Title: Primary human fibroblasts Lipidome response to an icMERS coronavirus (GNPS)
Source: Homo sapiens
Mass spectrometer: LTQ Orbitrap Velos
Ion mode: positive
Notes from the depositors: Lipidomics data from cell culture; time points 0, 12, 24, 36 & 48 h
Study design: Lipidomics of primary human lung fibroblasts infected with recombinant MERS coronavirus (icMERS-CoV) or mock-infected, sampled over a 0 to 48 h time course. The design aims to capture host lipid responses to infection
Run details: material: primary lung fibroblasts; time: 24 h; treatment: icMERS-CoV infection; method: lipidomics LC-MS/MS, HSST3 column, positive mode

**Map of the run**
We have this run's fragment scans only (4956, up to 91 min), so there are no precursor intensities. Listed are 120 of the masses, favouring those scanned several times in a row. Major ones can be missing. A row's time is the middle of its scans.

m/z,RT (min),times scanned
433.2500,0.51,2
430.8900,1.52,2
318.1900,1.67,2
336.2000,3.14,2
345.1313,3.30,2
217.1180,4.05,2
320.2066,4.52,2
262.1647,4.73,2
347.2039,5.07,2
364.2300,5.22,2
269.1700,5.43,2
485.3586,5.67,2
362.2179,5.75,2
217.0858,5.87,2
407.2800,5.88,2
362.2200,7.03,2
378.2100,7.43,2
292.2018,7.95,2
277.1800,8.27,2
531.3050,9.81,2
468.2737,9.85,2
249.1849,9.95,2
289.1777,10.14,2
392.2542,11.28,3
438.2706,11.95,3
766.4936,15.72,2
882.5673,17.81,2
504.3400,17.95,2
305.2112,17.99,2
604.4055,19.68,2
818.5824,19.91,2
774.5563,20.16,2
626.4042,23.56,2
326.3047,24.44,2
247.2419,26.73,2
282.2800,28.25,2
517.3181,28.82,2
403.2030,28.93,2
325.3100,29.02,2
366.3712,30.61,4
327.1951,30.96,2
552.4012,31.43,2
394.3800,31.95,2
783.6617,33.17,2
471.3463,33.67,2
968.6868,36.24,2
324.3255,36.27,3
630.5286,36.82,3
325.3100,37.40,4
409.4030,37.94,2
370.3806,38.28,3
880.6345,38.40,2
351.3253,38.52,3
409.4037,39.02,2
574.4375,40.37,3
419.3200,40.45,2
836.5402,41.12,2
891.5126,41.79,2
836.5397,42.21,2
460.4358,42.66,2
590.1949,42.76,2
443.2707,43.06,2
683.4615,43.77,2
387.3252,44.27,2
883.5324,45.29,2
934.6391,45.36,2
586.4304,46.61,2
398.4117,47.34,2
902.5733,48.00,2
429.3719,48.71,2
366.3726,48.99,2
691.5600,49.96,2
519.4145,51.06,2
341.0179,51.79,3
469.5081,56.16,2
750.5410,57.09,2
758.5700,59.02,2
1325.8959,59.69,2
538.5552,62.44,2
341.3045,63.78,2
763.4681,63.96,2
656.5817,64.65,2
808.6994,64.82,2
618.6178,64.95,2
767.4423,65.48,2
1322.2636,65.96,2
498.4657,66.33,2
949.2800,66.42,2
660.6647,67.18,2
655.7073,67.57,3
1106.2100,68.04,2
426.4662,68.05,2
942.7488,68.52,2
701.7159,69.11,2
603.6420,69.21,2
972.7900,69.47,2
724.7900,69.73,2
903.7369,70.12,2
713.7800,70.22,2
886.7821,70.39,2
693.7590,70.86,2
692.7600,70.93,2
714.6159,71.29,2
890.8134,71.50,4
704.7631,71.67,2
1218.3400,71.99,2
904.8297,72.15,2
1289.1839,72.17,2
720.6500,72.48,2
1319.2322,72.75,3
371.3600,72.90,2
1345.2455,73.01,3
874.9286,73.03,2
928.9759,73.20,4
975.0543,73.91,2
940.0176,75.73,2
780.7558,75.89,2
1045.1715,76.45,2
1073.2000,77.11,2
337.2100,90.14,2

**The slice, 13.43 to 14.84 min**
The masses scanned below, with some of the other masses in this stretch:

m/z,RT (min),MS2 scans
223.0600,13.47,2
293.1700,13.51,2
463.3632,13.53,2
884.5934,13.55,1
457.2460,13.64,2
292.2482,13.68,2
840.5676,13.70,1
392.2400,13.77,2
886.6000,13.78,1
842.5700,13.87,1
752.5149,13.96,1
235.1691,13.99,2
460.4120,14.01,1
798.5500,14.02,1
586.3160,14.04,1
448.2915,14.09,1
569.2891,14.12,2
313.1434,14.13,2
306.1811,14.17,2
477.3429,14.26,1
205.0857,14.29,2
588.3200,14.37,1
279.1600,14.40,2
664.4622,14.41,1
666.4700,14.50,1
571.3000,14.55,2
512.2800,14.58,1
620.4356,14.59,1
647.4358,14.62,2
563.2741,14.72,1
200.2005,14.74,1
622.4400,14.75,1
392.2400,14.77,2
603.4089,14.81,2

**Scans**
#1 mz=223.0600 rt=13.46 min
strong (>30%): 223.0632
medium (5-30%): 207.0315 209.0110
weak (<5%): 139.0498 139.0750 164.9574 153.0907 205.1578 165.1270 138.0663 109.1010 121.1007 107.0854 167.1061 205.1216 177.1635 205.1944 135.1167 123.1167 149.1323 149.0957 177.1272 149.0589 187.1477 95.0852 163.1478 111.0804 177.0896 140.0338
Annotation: Likely siloxane background ion.

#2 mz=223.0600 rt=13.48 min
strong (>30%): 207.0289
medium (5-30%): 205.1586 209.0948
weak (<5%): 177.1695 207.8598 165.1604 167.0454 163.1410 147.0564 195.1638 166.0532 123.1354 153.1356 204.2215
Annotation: Best ion formula, uncertain: C11H11O5+.
Peaks:
- 207.0289 C10H7O5+

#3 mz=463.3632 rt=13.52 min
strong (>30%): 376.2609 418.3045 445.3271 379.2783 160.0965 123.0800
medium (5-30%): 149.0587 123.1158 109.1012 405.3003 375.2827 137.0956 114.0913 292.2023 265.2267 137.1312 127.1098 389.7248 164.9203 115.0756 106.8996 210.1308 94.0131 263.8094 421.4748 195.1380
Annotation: Precursor loses C2H7N to 418.3045. Low-mass fragments fit 123.1158 C9H15+, 115.0756 C6H11O2+, 114.0913 C6H12NO+, 109.1012 C8H13+. Ranked ion formulas (unconfirmed): C26H47N4O3+, score 0.17. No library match.

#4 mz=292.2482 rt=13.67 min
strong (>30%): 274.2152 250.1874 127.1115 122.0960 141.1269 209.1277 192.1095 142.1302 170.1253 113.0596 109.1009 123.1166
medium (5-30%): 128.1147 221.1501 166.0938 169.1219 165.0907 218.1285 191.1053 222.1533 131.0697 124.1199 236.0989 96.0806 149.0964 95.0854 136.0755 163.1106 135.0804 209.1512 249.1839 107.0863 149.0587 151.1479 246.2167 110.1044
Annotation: No confident formula. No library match.

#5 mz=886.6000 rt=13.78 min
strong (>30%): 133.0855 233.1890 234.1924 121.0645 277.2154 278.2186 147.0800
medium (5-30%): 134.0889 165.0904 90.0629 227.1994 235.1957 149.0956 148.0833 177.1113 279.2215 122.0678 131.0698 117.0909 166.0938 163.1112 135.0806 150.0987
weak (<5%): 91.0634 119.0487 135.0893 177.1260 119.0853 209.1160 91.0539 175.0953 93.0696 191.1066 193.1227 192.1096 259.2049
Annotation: Best ion formula, uncertain: C44H86NO16+. The selected precursor is its M+2 isotope peak.

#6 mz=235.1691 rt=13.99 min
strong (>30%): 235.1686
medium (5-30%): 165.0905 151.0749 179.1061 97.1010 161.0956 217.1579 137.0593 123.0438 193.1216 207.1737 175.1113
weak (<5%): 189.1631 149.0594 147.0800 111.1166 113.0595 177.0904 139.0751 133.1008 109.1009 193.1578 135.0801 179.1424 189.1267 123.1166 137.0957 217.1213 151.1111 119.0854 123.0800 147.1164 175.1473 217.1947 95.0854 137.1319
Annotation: The ion is C15H23O2+.
Peaks:
- 235.1686 C15H23O2+ (precursor)
- 217.1579 C15H21O+
- 207.1737 C14H23O+
- 193.1578 C13H21O+
- 193.1216 C12H17O2+
- 189.1631 C14H21+
- 189.1267 C13H17O+
- 179.1424 C12H19O+
- 179.1061 C11H15O2+
- 177.0904 C11H13O2+
- 175.1473 C13H19+
- 175.1113 C12H15O+
- 165.0905 C10H13O2+
- 161.0956 C11H13O+
- 151.1111 C10H15O+
- 151.0749 C9H11O2+
- 149.0594 C9H9O2+
- 147.1164 C11H15+
- 147.0800 C10H11O+
- 139.0751 C8H11O2+
- 137.1319 C10H17+
- 137.0957 C9H13O+
- 137.0593 C8H9O2+
- 135.0801 C9H11O+
- 133.1008 C10H13+
- 123.1166 C9H15+
- 123.0800 C8H11O+
- 123.0438 C7H7O2+
- 119.0854 C9H11+
- 113.0595 C6H9O2+
- 111.1166 C8H15+
- 109.1009 C8H13+
- 97.1010 C7H13+
- 95.0854 C7H11+

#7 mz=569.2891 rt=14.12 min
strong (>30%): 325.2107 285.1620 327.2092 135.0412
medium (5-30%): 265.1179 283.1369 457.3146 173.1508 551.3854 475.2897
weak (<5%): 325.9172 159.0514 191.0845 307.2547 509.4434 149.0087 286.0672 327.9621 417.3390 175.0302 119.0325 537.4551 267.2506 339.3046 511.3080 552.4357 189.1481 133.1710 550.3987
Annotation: Best ion formula, uncertain: C36H41O6+. This scan alone may not settle the call. Much of the strong signal is not assigned to this ion.

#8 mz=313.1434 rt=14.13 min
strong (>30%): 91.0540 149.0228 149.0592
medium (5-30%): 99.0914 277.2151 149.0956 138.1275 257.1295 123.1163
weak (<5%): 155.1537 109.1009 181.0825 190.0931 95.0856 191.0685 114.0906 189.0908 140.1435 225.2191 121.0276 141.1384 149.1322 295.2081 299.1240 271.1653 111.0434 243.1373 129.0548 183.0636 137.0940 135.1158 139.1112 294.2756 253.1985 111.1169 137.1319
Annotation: Tentatively Benzyl butyl phthalate, CCCCOC(=O)c1ccccc1C(=O)OCc1ccccc1 or a related isomer (C19H20O4, [M+H]+). Likely class: Benzene and substituted derivatives.
Possible structures for C19H20O4 [M+H]+ (probability):
- Benzyl butyl phthalate, CCCCOC(=O)c1ccccc1C(=O)OCc1ccccc1 0.35
- something else 0.65
Peaks:
- 149.0956 C10H13O+
- 149.0592 C9H9O2+
- 149.0228 C8H5O3+
- 123.1163 C9H15+
- 109.1009 C8H13+
- 91.0540 C7H7+

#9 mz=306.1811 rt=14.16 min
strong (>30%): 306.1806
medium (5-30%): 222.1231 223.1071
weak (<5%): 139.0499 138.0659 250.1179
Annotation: Ion C16H24N3O3+, likely [M+H]+ of C16H23N3O3; structure open.
Peaks:
- 306.1806 C16H24N3O3+ (precursor)
- 223.1071 C11H15N2O3+
- 222.1231 C11H16N3O2+
- 139.0499 C6H7N2O2+

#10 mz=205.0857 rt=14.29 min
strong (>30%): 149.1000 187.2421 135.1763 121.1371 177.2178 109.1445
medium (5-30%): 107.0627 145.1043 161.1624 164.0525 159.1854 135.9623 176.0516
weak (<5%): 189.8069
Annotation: Best ion formula, uncertain: C12H13O3+. This scan alone may not settle the call. Much of the strong signal is not assigned to this ion.

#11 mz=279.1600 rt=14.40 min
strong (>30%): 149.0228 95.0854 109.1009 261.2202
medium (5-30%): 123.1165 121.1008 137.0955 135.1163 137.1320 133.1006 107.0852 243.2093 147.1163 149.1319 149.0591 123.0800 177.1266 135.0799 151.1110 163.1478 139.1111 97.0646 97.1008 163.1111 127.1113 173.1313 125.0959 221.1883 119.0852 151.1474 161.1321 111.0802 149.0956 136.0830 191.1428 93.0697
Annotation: Ion C16H23O4+, likely [M+H]+ of C16H22O4; structure open.
Possible structures for C16H22O4 [M+H]+ (probability):
- Dibutyl phthalate, CCCCOC(=O)c1ccccc1C(=O)OCCCC 0.20
- Diisobutyl phthalate, CC(C)COC(=O)c1ccccc1C(=O)OCC(C)C 0.11
- MEHP, CCCCC(CC)COC(=O)c1ccccc1C(=O)O 0.06
- Octyl hydrogen phthalate, CCCCCCCCOC(=O)c1ccccc1C(=O)O 0.04
- something else 0.59
Peaks:
- 191.1428 C13H19O+
- 177.1266 C12H17O+
- 173.1313 C13H17+
- 163.1478 C12H19+
- 163.1111 C11H15O+
- 161.1321 C12H17+
- 151.1474 C11H19+
- 151.1110 C10H15O+
- 149.1319 C11H17+
- 149.0956 C10H13O+
- 149.0591 C9H9O2+
- 149.0228 C8H5O3+
- 147.1163 C11H15+
- 139.1111 C9H15O+
- 137.1320 C10H17+
- 137.0955 C9H13O+
- 135.1163 C10H15+
- 135.0799 C9H11O+
- 133.1006 C10H13+
- 127.1113 C8H15O+
- 125.0959 C8H13O+
- 123.1165 C9H15+
- 123.0800 C8H11O+
- 121.1008 C9H13+
- 119.0852 C9H11+
- 111.0802 C7H11O+
- 109.1009 C8H13+
- 107.0852 C8H11+
- 97.1008 C7H13+
- 97.0646 C6H9O+
- 95.0854 C7H11+
- 93.0697 C7H9+

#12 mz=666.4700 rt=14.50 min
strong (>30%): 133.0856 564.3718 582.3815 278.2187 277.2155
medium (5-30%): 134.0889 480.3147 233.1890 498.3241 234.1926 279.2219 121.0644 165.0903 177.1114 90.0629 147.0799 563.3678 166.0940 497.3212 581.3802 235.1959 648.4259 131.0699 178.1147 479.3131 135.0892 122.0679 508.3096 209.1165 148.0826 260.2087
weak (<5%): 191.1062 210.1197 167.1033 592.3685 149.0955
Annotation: Best ion formula, uncertain: C34H66NO11+. The selected precursor is its M+2 isotope peak.

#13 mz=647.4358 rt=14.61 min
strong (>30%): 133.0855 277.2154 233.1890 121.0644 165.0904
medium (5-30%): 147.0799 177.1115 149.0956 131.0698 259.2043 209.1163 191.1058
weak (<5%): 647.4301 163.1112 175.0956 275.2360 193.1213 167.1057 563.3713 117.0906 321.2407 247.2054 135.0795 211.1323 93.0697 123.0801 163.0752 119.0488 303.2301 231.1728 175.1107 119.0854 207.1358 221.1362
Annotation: Tentatively Oxtoxynol-10, CC(C)(C)CC(C)(C)c1ccc(OCCOCCOCCOCCOCCOCCOCCOCCOCCOCCO)cc1 or a related isomer (C34H62O11, [M+H]+).
Possible structures for C34H62O11 [M+H]+ (probability):
- Oxtoxynol-10, CC(C)(C)CC(C)(C)c1ccc(OCCOCCOCCOCCOCCOCCOCCOCCOCCOCCO)cc1 0.28
- CCCCCCCCc1ccc(OCCOCCOCCOCCOCCOCCOCCOCCOCCOCCO)cc1 0.10
- CC(C)(C)CC(C)(C)c1ccccc1OCCOCCOCCOCCOCCOCCOCCOCCOCCOCCO 0.04
- something else 0.58
Peaks:
- 647.4301 C34H63O11+ (precursor)
- 277.2154 C18H29O2+
- 259.2043 C18H27O+
- 233.1890 C16H25O+
- 209.1163 C12H17O3+
- 191.1058 C12H15O2+
- 177.1115 C8H17O4+
- 165.0904 C10H13O2+
- 163.1112 C11H15O+
- 149.0956 C10H13O+
- 147.0799 C10H11O+
- 133.0855 C6H13O3+
- 131.0698 C6H11O3+
- 121.0644 C8H9O+

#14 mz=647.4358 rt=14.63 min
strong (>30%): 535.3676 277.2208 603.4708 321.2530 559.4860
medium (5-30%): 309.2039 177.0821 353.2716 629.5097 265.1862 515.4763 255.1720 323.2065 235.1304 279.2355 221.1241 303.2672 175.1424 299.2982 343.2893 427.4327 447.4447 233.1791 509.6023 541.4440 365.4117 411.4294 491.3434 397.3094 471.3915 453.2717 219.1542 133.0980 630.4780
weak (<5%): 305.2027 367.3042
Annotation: The ion is C34H63O11+. This scan alone may not settle the call. Much of the strong signal is not assigned to this ion.

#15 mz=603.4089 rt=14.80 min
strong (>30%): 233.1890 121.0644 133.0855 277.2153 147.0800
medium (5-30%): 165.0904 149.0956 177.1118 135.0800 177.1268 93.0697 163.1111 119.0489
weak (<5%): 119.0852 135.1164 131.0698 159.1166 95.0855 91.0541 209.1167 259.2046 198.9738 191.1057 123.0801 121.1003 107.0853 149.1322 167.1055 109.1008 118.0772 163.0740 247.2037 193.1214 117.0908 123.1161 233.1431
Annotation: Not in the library, but it fragments like Nonoxynol-9 (CCCCCCCCCc1ccc(OCCOCCOCCOCCOCCOCCOCCOCCOCCO)cc1) offset by -14.0157 = -CH2. 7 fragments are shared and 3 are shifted. So [M+H]+ of C32H58O10. Treat the relationship as a lead only.
Peaks:
- 277.2153 C18H29O2+
- 247.2037 C17H27O+
- 233.1890 C16H25O+
- 209.1167 C12H17O3+
- 177.1118 C8H17O4+
- 165.0904 C10H13O2+
- 147.0800 C10H11O+
- 133.0855 C6H13O3+
- 121.0644 C8H9O+
- 91.0541 C7H7+

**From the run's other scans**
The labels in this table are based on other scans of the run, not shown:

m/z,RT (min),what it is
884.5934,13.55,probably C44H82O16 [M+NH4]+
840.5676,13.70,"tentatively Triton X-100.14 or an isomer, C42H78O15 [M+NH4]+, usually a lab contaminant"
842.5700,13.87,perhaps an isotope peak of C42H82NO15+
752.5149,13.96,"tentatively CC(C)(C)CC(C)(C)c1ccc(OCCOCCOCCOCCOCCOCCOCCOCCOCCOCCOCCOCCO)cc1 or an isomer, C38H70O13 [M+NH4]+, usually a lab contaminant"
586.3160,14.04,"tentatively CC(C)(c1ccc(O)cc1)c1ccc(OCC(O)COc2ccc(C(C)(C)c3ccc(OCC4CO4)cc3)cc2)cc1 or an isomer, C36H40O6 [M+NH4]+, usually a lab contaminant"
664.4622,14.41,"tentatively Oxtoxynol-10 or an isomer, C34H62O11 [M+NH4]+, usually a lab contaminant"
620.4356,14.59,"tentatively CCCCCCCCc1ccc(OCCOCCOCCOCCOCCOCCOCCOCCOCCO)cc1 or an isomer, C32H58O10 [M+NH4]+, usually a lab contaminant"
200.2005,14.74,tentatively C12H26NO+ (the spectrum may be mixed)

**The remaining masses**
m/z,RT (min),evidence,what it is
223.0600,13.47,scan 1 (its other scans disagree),probably a siloxane background ion
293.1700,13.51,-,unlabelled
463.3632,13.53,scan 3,unlabelled
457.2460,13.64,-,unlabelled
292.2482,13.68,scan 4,unlabelled
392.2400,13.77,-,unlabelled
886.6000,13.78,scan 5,perhaps an isotope peak of C44H86NO16+
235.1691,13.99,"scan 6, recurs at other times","C15H23O2+ (perhaps background, or a peak's tail)"
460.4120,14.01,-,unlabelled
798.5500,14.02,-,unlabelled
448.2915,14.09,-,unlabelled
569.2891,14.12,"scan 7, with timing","probably [M+H]+ of the molecule that gives 586.3160 (C36H40O6), usually a lab contaminant"
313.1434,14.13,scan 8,"tentatively Benzyl butyl phthalate or an isomer, C19H20O4 [M+H]+, usually a lab contaminant"
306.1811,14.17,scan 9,probably C16H23N3O3 [M+H]+
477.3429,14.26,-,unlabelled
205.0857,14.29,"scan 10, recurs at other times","tentatively C12H13O3+ (the spectrum may be mixed) (perhaps background, or a peak's tail)"
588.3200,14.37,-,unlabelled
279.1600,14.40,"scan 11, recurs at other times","probably C16H22O4 [M+H]+ (perhaps background, or a peak's tail)"
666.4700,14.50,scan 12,perhaps an isotope peak of C34H66NO11+
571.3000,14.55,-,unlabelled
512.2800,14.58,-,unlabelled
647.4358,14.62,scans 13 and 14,"tentatively Oxtoxynol-10 or an isomer, C34H62O11 [M+H]+, usually a lab contaminant"
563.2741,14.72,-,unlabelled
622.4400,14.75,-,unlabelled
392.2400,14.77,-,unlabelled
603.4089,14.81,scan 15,probably C32H58O10 [M+H]+

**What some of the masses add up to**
- At 14.04 min, 2 masses probably come from one molecule, tentatively CC(C)(c1ccc(O)cc1)c1ccc(OCC(O)COc2ccc(C(C)(C)c3ccc(OCC4CO4)cc3)cc2)cc1 or an isomer (C36H40O6), usually a lab contaminant: 586.3160 [M+NH4]+ and 569.2891 [M+H]+.